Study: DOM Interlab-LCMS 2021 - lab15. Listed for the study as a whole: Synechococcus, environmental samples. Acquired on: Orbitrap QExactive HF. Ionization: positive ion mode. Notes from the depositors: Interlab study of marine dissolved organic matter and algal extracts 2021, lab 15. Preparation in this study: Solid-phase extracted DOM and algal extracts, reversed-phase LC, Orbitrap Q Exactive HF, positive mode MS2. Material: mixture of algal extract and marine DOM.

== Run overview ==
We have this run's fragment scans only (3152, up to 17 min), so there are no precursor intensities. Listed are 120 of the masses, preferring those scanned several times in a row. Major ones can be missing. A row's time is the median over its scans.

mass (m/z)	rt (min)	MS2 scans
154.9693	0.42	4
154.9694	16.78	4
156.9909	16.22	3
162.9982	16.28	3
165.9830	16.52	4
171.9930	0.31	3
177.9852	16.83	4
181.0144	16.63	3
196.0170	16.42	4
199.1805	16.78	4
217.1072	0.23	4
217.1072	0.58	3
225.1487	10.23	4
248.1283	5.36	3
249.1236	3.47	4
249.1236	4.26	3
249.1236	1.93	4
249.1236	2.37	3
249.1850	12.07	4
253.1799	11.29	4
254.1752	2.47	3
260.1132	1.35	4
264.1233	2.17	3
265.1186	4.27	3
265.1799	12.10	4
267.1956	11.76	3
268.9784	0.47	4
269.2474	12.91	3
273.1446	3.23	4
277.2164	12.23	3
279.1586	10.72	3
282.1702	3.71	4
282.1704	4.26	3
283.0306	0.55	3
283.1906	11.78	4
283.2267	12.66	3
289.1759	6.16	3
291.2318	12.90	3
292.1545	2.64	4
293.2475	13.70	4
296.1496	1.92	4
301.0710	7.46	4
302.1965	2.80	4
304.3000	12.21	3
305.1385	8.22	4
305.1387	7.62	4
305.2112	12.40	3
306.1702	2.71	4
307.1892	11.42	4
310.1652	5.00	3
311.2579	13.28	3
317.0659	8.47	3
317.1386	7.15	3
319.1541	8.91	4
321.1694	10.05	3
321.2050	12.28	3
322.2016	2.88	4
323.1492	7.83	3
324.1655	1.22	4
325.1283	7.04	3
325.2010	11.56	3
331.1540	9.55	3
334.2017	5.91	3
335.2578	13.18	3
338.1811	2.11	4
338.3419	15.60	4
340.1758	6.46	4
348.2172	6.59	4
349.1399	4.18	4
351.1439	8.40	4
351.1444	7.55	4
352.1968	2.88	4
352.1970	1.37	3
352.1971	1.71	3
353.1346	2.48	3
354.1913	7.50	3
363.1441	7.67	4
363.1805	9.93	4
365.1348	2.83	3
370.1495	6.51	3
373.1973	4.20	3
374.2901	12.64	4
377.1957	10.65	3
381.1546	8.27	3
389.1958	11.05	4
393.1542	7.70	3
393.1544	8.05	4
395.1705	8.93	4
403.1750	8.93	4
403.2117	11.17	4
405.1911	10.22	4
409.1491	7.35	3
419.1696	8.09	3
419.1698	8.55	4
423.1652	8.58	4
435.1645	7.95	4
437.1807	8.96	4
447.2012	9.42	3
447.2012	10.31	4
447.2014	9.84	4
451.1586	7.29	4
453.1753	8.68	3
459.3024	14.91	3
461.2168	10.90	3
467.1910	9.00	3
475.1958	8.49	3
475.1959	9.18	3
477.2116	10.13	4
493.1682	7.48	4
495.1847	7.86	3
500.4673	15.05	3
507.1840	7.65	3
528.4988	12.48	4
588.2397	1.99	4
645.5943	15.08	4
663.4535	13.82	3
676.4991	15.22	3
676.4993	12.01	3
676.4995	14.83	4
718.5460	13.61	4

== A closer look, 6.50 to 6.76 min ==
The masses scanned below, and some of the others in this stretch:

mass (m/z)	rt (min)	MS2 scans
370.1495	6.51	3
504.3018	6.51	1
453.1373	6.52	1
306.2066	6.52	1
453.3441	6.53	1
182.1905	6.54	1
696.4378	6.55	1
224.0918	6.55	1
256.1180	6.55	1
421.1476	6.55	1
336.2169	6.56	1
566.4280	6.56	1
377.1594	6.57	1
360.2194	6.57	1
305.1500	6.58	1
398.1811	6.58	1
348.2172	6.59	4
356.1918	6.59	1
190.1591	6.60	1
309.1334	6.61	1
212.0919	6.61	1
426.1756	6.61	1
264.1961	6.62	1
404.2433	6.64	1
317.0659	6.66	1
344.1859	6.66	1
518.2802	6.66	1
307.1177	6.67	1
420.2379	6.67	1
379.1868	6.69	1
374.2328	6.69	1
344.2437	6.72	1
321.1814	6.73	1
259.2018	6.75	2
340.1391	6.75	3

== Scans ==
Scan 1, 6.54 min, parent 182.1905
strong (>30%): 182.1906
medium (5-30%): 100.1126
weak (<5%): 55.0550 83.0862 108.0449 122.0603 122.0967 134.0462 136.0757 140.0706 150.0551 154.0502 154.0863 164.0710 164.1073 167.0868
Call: The ion is C12H24N+.

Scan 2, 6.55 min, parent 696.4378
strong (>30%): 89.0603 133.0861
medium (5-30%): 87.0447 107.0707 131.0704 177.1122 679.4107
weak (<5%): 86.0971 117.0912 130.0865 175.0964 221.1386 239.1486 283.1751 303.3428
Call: [M+NH4]+ of C30H62O16, probably HO-PEG15-OH, OCCOCCOCCOCCOCCOCCOCCOCCOCCOCCOCCOCCOCCOCCOCCO.
Structure candidates for C30H62O16 [M+NH4]+, most likely first:
- HO-PEG15-OH, OCCOCCOCCOCCOCCOCCOCCOCCOCCOCCOCCOCCOCCOCCOCCO, p=0.87
- other, p=0.13

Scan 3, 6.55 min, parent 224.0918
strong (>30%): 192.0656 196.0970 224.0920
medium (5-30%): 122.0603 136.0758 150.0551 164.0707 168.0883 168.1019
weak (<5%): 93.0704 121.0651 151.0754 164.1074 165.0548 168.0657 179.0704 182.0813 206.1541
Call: The ion is C11H14NO4+.

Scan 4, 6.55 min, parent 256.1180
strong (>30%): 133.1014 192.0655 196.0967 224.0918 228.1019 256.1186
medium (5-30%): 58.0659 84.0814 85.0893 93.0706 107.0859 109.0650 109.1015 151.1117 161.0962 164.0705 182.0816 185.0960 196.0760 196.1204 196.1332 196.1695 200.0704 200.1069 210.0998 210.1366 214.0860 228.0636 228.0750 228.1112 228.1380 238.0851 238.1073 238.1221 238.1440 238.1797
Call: Neutral losses: H2O to 238.1073, CH4O to 224.0918, C2H4O2 to 196.0967. Low-mass fragments fit 151.1117 C10H15O+, 109.1015 C8H13+, 107.0859 C8H11+, 93.0706 C7H9+, 84.0814 C5H10N+. Possible markers: 84.0814 (lysine or pipecolate immonium). No confident formula. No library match.

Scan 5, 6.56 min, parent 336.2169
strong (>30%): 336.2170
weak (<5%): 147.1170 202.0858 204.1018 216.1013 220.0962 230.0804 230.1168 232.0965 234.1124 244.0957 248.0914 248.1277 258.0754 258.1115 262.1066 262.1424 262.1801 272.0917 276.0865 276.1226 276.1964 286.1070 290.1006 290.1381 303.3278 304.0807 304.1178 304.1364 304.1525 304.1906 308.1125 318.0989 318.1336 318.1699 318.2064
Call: Neutral losses: H2O to 318.2064, CH4O to 304.1906, C2H4O2 to 276.1964. Best ion formula, uncertain: C19H30NO4+. This scan alone may not settle the call.

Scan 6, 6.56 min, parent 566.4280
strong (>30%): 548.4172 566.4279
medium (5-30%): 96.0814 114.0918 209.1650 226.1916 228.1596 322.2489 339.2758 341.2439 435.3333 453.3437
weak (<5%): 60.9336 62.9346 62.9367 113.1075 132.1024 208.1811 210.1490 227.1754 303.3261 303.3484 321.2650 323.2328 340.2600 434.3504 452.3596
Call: [M+H]+ of C30H55N5O5; best candidate, uncertain: O=C1CCCCCNC(=O)CCCCCNC(=O)CCCCCNC(=O)CCCCCNC(=O)CCCCCN1.
Structure candidates for C30H55N5O5 [M+H]+, most likely first:
- O=C1CCCCCNC(=O)CCCCCNC(=O)CCCCCNC(=O)CCCCCNC(=O)CCCCCN1, p=0.58
- other, p=0.42

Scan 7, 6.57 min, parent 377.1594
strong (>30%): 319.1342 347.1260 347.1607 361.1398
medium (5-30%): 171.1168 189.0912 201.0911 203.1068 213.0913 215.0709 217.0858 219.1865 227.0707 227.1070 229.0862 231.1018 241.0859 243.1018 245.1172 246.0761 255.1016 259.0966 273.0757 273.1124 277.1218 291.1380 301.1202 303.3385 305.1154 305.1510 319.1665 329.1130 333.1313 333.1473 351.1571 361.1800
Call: Neutral losses: C5H8O4 to 245.1172, C6H10O4 to 231.1018. Ion C20H25O7+, likely [M+H]+ of C20H24O7; structure open. Much of the strong signal is not assigned to this ion.

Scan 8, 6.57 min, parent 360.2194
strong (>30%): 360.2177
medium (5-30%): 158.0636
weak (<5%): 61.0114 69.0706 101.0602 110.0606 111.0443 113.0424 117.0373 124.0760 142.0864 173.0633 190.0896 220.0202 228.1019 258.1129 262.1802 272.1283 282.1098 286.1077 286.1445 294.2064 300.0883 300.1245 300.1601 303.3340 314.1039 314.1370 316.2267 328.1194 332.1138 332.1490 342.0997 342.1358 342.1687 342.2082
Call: Low-mass fragments fit 142.0864 C7H12NO2+, 124.0760 C7H10NO+, 111.0443 C6H7O2+, 110.0606 C6H8NO+, 101.0602 C5H9O2+. No confident formula. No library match.

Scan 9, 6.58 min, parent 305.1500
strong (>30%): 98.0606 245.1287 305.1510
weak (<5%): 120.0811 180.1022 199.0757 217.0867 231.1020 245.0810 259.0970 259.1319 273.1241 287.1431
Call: Neutral losses: C2H4O2 to 245.1287. Ion C16H21N2O4+, likely [M+H]+ of C16H20N2O4; structure open.
Structure candidates, most likely first:
- CNC(CCC(=O)O)C(=O)NC(Cc1ccccc1)C(=O)OC as [M+H-H2O]+, p=0.08
- COC(=O)C(Cc1ccccc1)NC(=O)C1CCC(=O)N1C as [M+H]+ (in silico), p=0.03
- other, p=0.89

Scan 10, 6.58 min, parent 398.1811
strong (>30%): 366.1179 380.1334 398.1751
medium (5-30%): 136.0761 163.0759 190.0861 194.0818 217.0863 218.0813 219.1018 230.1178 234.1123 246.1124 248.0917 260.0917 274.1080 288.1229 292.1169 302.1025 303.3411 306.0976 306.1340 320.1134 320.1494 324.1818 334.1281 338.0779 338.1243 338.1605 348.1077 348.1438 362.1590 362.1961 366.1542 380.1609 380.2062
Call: Neutral losses: C2H4O2 to 338.1605, C2H2O3 to 324.1818. Low-mass fragments fit 136.0761 C8H10NO+. Possible markers: 136.0761 (tyrosine immonium). No confident formula. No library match.

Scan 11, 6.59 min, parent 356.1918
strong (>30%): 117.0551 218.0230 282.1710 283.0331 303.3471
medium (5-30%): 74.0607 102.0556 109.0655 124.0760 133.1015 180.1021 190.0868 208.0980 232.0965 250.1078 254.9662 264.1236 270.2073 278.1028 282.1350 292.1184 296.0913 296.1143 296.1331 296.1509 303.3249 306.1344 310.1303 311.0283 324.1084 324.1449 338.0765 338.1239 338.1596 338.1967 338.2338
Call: Low-mass fragments fit 133.1015 C10H13+, 124.0760 C7H10NO+, 117.0551 C5H9O3+, 102.0556 C4H8NO2+, 74.0607 C3H8NO+. No confident formula. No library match.

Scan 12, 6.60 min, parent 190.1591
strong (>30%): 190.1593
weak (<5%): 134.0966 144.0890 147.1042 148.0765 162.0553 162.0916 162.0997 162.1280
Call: Neutral losses: C2H4 to 162.1280, C4H8 to 134.0966. Low-mass fragments fit 162.1280 C11H16N+, 134.0966 C9H12N+. No confident formula. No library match.

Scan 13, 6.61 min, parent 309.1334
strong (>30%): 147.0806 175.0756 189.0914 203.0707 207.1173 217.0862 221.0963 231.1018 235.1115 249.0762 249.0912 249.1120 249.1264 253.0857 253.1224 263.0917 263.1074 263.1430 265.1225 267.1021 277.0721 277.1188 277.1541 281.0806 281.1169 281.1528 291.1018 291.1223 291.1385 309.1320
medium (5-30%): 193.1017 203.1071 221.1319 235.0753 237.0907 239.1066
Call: Neutral losses: C2H6O to 263.0917, C2H4O2 to 249.1120, C6H10O5 to 147.0806. The ion is C16H21O6+. This ion alone may not settle the call.

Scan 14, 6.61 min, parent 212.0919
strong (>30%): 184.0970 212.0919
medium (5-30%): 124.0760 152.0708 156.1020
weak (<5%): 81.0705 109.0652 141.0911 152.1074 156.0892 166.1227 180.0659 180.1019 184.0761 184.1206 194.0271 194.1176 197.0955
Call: The ion is C10H14NO4+.

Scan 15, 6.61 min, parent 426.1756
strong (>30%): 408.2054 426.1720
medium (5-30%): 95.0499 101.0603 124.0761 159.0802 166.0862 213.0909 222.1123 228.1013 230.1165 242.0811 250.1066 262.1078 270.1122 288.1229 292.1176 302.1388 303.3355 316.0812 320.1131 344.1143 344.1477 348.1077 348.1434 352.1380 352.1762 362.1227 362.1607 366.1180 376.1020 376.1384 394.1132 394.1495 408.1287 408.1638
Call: Neutral losses: CH4O to 394.1495, CH2O2 + H2O to 362.1607, C2H2O3 to 352.1762. Low-mass fragments fit 124.0761 C7H10NO+, 101.0603 C5H9O2+, 95.0499 C6H7O+. No confident formula. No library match.

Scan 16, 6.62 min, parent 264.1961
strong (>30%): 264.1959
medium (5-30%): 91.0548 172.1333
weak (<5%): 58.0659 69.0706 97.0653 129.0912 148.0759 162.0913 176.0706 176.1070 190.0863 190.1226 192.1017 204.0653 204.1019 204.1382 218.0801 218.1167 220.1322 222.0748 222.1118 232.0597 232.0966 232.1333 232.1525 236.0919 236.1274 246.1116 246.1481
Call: Best ion formula, uncertain: C16H26NO2+.

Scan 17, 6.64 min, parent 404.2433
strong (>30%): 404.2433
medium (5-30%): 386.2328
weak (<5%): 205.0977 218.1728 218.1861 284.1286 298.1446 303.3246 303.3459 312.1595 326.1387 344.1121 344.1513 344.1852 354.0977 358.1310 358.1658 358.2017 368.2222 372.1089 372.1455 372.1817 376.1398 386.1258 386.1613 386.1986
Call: Neutral losses: H2O to 386.2328, 2 H2O to 368.2222. Ion C23H34NO5+, likely [M+H]+ of C23H33NO5; structure open.

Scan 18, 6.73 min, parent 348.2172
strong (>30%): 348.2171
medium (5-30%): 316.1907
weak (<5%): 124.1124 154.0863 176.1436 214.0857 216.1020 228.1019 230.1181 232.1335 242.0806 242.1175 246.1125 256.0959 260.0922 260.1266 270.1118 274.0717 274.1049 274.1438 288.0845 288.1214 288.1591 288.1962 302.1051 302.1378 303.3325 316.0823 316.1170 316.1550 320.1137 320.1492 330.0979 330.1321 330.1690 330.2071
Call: Neutral losses: H2O to 330.2071, CH4O to 316.1907. Best ion formula, uncertain: C20H30NO4+.

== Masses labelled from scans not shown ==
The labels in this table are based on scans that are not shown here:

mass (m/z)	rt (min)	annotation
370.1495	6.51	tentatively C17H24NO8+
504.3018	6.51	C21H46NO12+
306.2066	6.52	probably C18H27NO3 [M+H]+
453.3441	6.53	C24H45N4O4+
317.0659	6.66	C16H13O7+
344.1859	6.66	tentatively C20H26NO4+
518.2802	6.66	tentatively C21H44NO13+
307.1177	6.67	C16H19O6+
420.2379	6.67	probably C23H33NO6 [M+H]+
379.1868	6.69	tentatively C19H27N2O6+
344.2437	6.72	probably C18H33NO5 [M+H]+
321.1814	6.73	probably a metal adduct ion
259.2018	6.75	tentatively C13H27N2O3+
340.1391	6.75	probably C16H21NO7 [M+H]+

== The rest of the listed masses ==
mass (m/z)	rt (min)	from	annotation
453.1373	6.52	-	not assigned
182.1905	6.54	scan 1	C12H24N+
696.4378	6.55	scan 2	likely HO-PEG15-OH, C30H62O16 [M+NH4]+, usually a lab contaminant
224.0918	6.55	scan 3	C11H14NO4+
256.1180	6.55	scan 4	not assigned
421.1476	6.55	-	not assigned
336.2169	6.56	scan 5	tentatively C19H30NO4+
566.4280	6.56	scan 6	tentatively O=C1CCCCCNC(=O)CCCCCNC(=O)CCCCCNC(=O)CCCCCNC(=O)CCCCCN1, C30H55N5O5 [M+H]+, usually a lab contaminant
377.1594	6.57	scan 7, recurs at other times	probably C20H24O7 [M+H]+ (the spectrum may be mixed) (perhaps background, or a peak's tail)
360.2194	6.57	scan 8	not assigned
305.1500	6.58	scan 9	probably C16H20N2O4 [M+H]+
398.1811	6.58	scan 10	not assigned
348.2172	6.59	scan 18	tentatively C20H30NO4+
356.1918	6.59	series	likely an ethoxylated polymer, in a series 44.026 Da apart in neutral mass
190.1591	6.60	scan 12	not assigned
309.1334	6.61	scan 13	probably C16H21O6+
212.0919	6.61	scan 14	C10H14NO4+
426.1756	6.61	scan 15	not assigned
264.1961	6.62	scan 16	tentatively C16H26NO2+
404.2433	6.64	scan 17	probably C23H33NO5 [M+H]+
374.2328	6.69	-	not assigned